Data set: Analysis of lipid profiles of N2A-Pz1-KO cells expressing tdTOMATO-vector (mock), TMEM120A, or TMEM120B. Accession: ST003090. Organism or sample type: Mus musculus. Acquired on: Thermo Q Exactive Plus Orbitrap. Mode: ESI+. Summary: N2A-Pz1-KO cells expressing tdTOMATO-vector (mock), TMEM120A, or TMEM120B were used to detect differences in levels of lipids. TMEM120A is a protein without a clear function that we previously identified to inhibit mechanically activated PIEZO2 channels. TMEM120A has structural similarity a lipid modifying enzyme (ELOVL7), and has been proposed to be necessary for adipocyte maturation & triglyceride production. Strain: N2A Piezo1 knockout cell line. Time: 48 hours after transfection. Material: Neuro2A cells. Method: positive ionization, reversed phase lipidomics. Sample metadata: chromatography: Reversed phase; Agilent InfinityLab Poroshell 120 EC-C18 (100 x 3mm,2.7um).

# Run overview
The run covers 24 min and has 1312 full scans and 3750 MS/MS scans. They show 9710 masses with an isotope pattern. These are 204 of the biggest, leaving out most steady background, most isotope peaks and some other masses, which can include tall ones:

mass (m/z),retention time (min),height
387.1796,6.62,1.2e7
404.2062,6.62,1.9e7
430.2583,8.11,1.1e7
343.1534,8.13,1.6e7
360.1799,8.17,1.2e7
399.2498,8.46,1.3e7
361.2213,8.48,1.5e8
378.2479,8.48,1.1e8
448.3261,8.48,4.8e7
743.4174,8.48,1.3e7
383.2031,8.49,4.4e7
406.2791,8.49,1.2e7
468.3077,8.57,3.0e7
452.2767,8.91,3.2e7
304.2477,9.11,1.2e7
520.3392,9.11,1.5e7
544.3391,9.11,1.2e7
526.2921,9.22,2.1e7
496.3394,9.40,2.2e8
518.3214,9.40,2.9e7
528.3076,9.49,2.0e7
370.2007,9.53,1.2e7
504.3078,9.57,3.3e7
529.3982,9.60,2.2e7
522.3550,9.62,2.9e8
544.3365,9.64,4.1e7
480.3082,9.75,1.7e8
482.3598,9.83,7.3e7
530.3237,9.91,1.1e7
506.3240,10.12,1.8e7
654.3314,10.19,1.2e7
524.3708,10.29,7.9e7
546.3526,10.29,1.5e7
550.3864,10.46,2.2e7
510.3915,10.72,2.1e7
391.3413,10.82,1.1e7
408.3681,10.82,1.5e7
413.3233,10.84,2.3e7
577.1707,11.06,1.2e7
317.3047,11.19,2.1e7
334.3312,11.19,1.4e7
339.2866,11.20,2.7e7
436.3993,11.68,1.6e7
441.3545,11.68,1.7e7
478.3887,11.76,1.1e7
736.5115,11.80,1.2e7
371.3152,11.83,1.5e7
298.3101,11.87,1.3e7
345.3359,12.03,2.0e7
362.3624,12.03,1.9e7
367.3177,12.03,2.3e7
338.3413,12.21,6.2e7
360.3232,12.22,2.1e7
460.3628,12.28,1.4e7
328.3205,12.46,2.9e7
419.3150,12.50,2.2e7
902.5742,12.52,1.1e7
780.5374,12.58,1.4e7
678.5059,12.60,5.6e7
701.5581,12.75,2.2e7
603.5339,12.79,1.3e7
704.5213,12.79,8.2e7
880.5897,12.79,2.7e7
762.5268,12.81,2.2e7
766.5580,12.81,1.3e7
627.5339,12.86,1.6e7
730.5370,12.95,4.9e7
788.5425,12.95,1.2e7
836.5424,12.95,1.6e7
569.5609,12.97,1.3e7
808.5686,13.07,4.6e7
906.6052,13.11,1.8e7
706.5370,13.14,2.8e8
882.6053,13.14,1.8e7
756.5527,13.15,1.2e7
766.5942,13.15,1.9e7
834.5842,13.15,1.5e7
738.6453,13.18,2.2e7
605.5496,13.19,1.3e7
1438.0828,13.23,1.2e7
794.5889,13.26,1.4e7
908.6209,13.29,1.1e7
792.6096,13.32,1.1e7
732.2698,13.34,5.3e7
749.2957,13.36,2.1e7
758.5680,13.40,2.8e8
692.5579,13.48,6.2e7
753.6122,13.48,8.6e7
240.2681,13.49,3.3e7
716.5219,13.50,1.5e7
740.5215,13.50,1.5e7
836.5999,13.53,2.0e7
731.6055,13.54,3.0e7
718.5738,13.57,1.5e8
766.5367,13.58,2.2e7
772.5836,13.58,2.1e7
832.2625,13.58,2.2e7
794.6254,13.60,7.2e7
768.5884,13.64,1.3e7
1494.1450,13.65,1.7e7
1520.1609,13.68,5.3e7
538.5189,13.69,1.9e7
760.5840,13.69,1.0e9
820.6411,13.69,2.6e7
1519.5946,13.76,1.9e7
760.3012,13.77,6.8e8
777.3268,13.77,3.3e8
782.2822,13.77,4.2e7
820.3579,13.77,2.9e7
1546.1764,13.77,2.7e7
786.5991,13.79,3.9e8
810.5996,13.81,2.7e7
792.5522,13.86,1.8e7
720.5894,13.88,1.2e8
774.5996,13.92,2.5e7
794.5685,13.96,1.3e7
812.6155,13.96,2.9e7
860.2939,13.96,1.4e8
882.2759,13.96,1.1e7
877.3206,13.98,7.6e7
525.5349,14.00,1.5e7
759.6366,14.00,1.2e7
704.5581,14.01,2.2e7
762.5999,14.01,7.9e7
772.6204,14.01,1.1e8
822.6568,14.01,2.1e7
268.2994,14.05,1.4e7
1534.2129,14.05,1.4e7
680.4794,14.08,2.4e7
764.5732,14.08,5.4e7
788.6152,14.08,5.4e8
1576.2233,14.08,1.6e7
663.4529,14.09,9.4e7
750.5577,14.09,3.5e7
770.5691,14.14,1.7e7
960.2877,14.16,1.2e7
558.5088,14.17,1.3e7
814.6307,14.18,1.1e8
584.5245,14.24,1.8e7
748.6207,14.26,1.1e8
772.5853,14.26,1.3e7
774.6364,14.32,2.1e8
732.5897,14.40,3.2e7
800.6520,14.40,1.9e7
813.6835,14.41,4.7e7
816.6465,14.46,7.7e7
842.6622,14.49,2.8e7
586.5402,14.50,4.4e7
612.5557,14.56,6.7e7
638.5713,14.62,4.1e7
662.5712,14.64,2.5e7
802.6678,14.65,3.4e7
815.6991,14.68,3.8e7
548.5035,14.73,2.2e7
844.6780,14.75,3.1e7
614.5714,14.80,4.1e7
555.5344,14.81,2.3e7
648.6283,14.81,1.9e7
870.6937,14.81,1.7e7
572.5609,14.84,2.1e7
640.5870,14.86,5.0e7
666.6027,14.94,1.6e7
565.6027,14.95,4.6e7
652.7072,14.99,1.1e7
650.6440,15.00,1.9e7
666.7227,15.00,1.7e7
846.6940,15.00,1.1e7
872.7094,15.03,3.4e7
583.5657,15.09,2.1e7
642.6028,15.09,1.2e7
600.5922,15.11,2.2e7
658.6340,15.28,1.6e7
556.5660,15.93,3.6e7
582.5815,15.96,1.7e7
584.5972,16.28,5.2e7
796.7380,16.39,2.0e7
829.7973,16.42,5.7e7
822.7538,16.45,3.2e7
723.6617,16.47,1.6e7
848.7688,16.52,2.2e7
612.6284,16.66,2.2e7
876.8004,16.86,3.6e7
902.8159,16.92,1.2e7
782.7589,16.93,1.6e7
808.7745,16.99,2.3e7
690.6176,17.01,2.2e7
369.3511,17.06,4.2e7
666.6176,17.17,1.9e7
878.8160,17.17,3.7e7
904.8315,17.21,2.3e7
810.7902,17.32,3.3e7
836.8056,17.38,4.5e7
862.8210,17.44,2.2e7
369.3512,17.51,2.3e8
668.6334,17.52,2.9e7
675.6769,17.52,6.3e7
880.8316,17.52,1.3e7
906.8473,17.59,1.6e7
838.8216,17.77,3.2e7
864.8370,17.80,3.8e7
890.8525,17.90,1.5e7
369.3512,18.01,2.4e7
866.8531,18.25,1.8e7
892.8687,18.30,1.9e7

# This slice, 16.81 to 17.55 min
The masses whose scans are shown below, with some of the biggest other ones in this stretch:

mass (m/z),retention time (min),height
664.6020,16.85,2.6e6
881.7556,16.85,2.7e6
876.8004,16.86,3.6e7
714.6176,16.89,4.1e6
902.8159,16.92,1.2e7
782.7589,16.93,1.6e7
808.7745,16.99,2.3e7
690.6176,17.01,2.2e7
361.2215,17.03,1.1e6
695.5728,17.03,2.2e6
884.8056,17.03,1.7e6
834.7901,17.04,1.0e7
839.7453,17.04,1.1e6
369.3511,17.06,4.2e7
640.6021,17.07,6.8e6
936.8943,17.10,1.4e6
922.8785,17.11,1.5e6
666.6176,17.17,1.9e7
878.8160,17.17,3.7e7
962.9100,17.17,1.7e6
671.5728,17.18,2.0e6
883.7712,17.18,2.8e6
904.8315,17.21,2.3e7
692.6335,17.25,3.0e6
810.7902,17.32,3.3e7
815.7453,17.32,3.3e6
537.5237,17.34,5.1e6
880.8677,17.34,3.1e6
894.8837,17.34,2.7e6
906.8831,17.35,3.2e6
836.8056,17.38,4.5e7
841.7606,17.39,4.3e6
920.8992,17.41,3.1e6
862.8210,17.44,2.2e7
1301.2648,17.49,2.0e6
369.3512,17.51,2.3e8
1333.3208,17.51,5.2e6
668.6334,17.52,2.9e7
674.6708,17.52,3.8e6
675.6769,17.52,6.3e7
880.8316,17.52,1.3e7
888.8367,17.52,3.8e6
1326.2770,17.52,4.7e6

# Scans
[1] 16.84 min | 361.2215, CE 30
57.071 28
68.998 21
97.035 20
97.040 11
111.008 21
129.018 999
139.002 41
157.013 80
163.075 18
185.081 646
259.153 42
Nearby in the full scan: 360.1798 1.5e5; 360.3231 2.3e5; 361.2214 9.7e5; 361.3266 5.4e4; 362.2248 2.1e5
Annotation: Neutral formula C18H32O7 ([M+H]+); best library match Tributyl citrate, SMILES CCCCOC(=O)CC(O)(CC(=O)OCCCC)C(=O)OCCCC.
Peak formulas, by exact mass: m/z 57.071 C4H9+ | m/z 68.998 C3HO2+ | m/z 111.008 C5H3O3+ | m/z 129.018 C5H5O4+ | m/z 157.013 C6H5O5+ | m/z 185.081 C9H13O4+

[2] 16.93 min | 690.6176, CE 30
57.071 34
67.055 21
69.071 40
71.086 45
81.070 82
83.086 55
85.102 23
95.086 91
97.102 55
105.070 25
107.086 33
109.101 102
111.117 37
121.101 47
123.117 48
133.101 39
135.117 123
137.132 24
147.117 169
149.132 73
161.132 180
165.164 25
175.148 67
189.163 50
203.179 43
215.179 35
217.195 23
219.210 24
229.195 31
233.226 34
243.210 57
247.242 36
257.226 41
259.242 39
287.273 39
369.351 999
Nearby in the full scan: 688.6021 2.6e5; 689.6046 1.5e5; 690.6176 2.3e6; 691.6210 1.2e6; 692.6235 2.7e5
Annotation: Lipid: CE 20:4 (C47H76O2, [M+NH4]+).
Peak formulas, by exact mass: m/z 71.086 C5H11+ | m/z 81.070 C6H9+ | m/z 83.086 C6H11+ | m/z 95.086 C7H11+ | m/z 97.102 C7H13+ | m/z 109.101 C8H13+ | m/z 121.101 C9H13+ | m/z 123.117 C9H15+ | m/z 135.117 C10H15+ | m/z 147.117 C11H15+ | m/z 149.132 C11H17+ | m/z 161.132 C12H17+ | m/z 175.148 C13H19+ | m/z 189.163 C14H21+ | m/z 203.179 C15H23+

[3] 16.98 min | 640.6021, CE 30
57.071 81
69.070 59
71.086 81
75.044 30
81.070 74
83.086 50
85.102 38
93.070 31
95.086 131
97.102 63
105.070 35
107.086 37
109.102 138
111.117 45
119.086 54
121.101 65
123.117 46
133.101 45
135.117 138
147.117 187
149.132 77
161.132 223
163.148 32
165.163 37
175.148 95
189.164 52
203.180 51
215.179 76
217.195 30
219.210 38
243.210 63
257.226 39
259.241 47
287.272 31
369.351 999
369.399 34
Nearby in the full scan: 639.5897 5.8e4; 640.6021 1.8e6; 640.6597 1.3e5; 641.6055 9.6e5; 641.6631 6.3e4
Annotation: cholesteryl ester; CE 16:1; C43H74O2; [M+NH4]+.
Peak formulas, by exact mass: m/z 57.071 C4H9+ | m/z 69.070 C5H9+ | m/z 71.086 C5H11+ | m/z 81.070 C6H9+ | m/z 83.086 C6H11+ | m/z 95.086 C7H11+ | m/z 97.102 C7H13+ | m/z 109.102 C8H13+ | m/z 111.117 C8H15+ | m/z 119.086 C9H11+ | m/z 121.101 C9H13+ | m/z 123.117 C9H15+ | m/z 133.101 C10H13+ | m/z 135.117 C10H15+ | m/z 147.117 C11H15+ | m/z 149.132 C11H17+ | m/z 161.132 C12H17+ | m/z 175.148 C13H19+ | m/z 189.164 C14H21+ | m/z 203.180 C15H23+ | m/z 215.179 C16H23+

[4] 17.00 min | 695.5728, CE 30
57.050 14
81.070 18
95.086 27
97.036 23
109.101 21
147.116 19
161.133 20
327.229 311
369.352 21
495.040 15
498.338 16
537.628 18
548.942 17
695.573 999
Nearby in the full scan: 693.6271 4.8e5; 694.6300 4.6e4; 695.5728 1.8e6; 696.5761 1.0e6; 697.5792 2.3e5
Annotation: Elutes with scan 2, and together they fit one molecule, C47H76O2, as [M+NH4]+ there and [M+Na]+ here. The ion is then C47H76NaO2+.

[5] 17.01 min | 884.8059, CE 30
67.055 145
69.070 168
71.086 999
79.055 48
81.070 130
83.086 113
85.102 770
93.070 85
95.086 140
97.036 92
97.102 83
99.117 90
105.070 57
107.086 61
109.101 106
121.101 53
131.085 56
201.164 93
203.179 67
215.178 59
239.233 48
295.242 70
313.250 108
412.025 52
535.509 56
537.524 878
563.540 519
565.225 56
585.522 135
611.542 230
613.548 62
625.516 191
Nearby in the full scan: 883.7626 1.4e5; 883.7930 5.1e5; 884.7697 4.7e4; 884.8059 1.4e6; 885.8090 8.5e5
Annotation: Best ion formula, uncertain: C57H106NO5+.
Peak formulas, by exact mass: m/z 67.055 C5H7+ | m/z 69.070 C5H9+ | m/z 71.086 C5H11+ | m/z 79.055 C6H7+ | m/z 81.070 C6H9+ | m/z 83.086 C6H11+ | m/z 85.102 C6H13+ | m/z 93.070 C7H9+ | m/z 95.086 C7H11+ | m/z 97.102 C7H13+ | m/z 99.117 C7H15+ | m/z 105.070 C8H9+ | m/z 107.086 C8H11+ | m/z 109.101 C8H13+ | m/z 121.101 C9H13+ | m/z 131.085 C10H11+ | m/z 201.164 C15H21+ | m/z 203.179 C15H23+ | m/z 535.509 C35H67O3+ | m/z 537.524 C35H69O3+ | m/z 563.540 C37H71O3+ | m/z 611.542 C41H71O3+

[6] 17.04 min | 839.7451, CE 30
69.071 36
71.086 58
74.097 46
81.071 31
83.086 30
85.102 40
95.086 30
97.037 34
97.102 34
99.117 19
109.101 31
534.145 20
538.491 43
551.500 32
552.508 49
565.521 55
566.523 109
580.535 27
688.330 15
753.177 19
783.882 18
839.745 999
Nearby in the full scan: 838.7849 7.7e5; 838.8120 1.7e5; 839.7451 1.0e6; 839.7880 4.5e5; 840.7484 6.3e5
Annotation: Best ion formula, uncertain: C53H100NaO5+. This ion alone may not settle the call.

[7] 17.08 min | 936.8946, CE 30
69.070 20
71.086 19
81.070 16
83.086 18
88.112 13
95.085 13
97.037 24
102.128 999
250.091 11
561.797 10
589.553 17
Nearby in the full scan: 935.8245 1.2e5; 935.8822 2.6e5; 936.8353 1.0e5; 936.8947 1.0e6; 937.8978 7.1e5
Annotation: Best ion formula, uncertain: C59H118NO6+. (p = 0.52)

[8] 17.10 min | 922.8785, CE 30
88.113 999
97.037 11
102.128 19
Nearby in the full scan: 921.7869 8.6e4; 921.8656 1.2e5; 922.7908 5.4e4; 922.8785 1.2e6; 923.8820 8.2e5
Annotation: Best ion formula, uncertain: C58H116NO6+. (p = 0.90)

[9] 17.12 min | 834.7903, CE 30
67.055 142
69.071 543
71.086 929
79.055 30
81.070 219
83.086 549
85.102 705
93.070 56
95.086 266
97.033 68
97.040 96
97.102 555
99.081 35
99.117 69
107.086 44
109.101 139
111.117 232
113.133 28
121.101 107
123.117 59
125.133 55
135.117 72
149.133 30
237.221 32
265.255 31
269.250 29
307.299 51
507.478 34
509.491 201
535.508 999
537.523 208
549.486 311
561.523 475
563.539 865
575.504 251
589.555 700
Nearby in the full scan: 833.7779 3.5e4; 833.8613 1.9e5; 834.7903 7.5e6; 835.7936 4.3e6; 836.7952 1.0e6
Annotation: Ion formula C53H104NO5+; adduct and structure open. (p = 1.00). Likely class: Glycerolipids.
Peak formulas, by exact mass: m/z 67.055 C5H7+ | m/z 69.071 C5H9+ | m/z 71.086 C5H11+ | m/z 81.070 C6H9+ | m/z 83.086 C6H11+ | m/z 85.102 C6H13+ | m/z 93.070 C7H9+ | m/z 95.086 C7H11+ | m/z 97.102 C7H13+ | m/z 99.117 C7H15+ | m/z 107.086 C8H11+ | m/z 109.101 C8H13+ | m/z 111.117 C8H15+ | m/z 121.101 C9H13+ | m/z 123.117 C9H15+ | m/z 125.133 C9H17+ | m/z 135.117 C10H15+ | m/z 589.555 C39H73O3+

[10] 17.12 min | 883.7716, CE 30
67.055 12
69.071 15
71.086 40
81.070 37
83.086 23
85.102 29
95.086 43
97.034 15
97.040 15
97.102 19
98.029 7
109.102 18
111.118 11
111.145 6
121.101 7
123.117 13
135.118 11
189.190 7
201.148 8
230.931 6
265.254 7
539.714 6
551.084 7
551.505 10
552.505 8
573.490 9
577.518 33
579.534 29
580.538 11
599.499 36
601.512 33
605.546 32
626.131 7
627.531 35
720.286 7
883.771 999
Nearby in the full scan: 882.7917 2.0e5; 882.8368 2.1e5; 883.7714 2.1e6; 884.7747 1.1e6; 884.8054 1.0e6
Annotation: Likely formula C55H104O6 ([M+Na]+, ion C55H104NaO6+). (p = 0.85). Likely class: Glycerolipids.
Peak formulas, by exact mass: m/z 67.055 C5H7+ | m/z 69.071 C5H9+ | m/z 71.086 C5H11+ | m/z 81.070 C6H9+ | m/z 83.086 C6H11+ | m/z 85.102 C6H13+ | m/z 95.086 C7H11+ | m/z 97.102 C7H13+ | m/z 109.102 C8H13+ | m/z 111.118 C8H15+ | m/z 121.101 C9H13+ | m/z 123.117 C9H15+ | m/z 201.148 C11H21O3+ | m/z 551.505 C35H67O4+ | m/z 573.490 C37H65O4+ | m/z 577.518 C35H70NaO4+ | m/z 579.534 C35H72NaO4+ | m/z 883.771 C55H104NaO6+ precursor

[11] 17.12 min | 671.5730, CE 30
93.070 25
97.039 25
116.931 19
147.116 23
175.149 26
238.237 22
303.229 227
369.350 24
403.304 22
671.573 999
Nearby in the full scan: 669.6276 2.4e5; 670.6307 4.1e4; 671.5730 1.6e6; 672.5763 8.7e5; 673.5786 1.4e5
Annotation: A weak lead: CE 18:2, C45H76O2, [M+Na]+.

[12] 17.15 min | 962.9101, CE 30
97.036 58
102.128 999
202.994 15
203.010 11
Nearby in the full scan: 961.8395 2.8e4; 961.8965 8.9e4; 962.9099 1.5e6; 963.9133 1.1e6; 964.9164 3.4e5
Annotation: Best ion formula, uncertain: C61H120NO6+. (p = 0.78) Likely class: Glycerolipids.

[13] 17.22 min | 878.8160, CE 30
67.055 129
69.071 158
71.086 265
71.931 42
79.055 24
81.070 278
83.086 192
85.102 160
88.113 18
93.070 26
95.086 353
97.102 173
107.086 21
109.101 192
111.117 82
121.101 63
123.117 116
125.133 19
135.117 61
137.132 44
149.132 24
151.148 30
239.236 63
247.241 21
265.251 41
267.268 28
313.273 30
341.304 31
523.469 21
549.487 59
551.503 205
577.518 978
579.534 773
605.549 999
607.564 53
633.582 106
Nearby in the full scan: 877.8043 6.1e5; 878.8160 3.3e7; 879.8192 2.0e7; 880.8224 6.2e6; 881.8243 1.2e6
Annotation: Elutes with scan 10, and together they fit one molecule, C55H104O6, as [M+Na]+ there and [M+NH4]+ here. triacylglycerol; TG 52:1; C55H104O6; [M+NH4]+. Only the total of carbons and double bonds is known.
Peak formulas, by exact mass: m/z 67.055 C5H7+ | m/z 69.071 C5H9+ | m/z 71.086 C5H11+ | m/z 81.070 C6H9+ | m/z 83.086 C6H11+ | m/z 85.102 C6H13+ | m/z 95.086 C7H11+ | m/z 97.102 C7H13+ | m/z 109.101 C8H13+ | m/z 111.117 C8H15+ | m/z 121.101 C9H13+ | m/z 123.117 C9H15+ | m/z 135.117 C10H15+ | m/z 137.132 C10H17+ | m/z 633.582 C41H77O4+

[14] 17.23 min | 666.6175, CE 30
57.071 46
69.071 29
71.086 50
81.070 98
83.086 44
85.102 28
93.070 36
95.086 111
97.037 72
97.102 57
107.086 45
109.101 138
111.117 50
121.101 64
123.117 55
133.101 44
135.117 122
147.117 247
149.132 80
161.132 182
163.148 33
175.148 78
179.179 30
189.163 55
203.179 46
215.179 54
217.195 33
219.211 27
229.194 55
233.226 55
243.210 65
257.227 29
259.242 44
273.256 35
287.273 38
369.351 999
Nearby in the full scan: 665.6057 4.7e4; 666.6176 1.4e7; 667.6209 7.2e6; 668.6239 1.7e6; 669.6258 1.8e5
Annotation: Appears at about the same time as scan 11, and together they fit one molecule, C45H76O2, as [M+Na]+ there and [M+NH4]+ here. Level 3: CE 18:2 | C45H76O2 | [M+NH4]+.
Peak formulas, by exact mass: m/z 57.071 C4H9+ | m/z 71.086 C5H11+ | m/z 81.070 C6H9+ | m/z 83.086 C6H11+ | m/z 95.086 C7H11+ | m/z 97.102 C7H13+ | m/z 107.086 C8H11+ | m/z 109.101 C8H13+ | m/z 111.117 C8H15+ | m/z 121.101 C9H13+ | m/z 123.117 C9H15+ | m/z 133.101 C10H13+ | m/z 135.117 C10H15+ | m/z 147.117 C11H15+ | m/z 149.132 C11H17+ | m/z 161.132 C12H17+ | m/z 175.148 C13H19+ | m/z 189.163 C14H21+ | m/z 203.179 C15H23+ | m/z 215.179 C16H23+ | m/z 233.226 C17H29+ | m/z 259.242 C19H31+

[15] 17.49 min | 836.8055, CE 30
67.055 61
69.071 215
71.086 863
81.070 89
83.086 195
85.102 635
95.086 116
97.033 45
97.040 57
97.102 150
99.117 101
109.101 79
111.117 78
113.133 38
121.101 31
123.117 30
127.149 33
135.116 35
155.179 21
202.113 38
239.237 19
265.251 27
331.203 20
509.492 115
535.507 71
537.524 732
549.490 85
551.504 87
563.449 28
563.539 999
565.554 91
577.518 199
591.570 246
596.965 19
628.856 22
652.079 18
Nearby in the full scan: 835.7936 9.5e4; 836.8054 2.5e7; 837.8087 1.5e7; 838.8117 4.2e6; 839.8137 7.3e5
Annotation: Ion formula C53H106NO5+; adduct and structure open.

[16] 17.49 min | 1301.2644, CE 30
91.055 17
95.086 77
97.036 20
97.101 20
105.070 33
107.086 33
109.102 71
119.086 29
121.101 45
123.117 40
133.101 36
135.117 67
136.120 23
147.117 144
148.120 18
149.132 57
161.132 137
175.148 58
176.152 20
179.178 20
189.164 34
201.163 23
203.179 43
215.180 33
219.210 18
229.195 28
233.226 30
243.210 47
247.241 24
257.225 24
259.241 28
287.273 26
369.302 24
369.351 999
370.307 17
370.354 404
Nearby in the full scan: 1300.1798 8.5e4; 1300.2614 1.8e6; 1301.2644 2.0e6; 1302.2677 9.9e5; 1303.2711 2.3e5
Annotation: Small ions: 109.102 C8H13+, 95.086 C7H11+. No formula scored well. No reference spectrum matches.

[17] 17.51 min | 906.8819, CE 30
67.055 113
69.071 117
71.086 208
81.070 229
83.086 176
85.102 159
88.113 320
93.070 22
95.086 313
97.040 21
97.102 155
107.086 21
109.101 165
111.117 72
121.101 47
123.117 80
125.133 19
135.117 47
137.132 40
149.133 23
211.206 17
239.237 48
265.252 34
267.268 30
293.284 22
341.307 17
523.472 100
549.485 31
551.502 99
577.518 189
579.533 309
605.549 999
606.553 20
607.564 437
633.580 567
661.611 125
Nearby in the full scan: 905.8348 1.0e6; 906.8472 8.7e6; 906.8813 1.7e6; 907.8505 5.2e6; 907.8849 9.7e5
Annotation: Small ions: 123.117 C9H15+, 111.117 C8H15+, 109.101 C8H13+, 97.102 C7H13+, 95.086 C7H11+, 88.113 C5H14N+, 85.102 C6H13+, 83.086 C6H11+, 81.070 C6H9+, 71.086 C5H11+. No formula scored well. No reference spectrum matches. The spectrum may be mixed.

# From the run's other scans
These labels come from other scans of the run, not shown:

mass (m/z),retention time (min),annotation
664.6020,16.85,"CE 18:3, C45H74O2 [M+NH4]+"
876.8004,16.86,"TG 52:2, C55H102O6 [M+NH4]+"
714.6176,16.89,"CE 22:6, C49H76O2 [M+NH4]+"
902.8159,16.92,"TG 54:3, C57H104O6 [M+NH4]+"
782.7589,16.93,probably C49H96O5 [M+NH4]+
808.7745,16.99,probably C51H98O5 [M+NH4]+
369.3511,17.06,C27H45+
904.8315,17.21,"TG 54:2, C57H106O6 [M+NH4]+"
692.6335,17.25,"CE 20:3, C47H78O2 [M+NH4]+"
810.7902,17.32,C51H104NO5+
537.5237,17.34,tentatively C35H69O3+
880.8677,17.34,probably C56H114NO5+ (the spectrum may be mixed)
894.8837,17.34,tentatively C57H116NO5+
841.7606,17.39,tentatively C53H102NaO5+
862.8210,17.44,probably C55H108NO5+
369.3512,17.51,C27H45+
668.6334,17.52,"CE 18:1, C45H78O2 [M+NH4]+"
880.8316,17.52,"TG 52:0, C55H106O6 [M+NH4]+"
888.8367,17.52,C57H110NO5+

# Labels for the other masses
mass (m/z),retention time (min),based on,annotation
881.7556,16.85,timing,probably [M+Na]+ of the molecule that gives 876.8004 (TG 52:2)
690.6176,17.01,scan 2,"CE 20:4, C47H76O2 [M+NH4]+"
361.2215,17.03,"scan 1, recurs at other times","putatively Tributyl citrate, C18H32O7 [M+H]+, usually a lab contaminant (perhaps background, or a peak's tail)"
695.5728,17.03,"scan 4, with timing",probably [M+Na]+ of the molecule that gives 690.6176 (CE 20:4)
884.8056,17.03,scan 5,tentatively C57H106NO5+
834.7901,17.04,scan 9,C53H104NO5+
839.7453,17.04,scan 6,tentatively C53H100NaO5+
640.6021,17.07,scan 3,"CE 16:1, C43H74O2 [M+NH4]+"
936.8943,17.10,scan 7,tentatively C59H118NO6+
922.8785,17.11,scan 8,tentatively C58H116NO6+
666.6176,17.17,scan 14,"CE 18:2, C45H76O2 [M+NH4]+"
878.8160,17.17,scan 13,"TG 52:1, C55H104O6 [M+NH4]+"
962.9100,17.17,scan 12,tentatively C61H120NO6+
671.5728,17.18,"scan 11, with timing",probably [M+Na]+ of the molecule that gives 666.6176 (CE 18:2)
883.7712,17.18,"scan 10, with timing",probably [M+Na]+ of the molecule that gives 878.8160 (TG 52:1)
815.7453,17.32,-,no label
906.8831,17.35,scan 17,no label
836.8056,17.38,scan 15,probably C53H106NO5+
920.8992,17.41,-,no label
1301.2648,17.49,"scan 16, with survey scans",probably an isotope peak of 1300.2614
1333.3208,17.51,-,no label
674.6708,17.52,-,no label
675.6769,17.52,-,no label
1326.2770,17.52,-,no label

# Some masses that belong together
- At 16.86 min, 2 masses probably come from one molecule, TG 52:2 (C55H102O6): 876.8004 [M+NH4]+ and 881.7556 [M+Na]+.
- At 17.01 min, 2 masses probably come from one molecule, CE 20:4 (C47H76O2): 690.6176 [M+NH4]+ and 695.5728 [M+Na]+.
- At 17.17 min, 2 masses probably come from one molecule, TG 52:1 (C55H104O6): 878.8160 [M+NH4]+ and 883.7712 [M+Na]+.
- At 17.17 min, 2 masses probably come from one molecule, CE 18:2 (C45H76O2): 666.6176 [M+NH4]+ and 671.5728 [M+Na]+.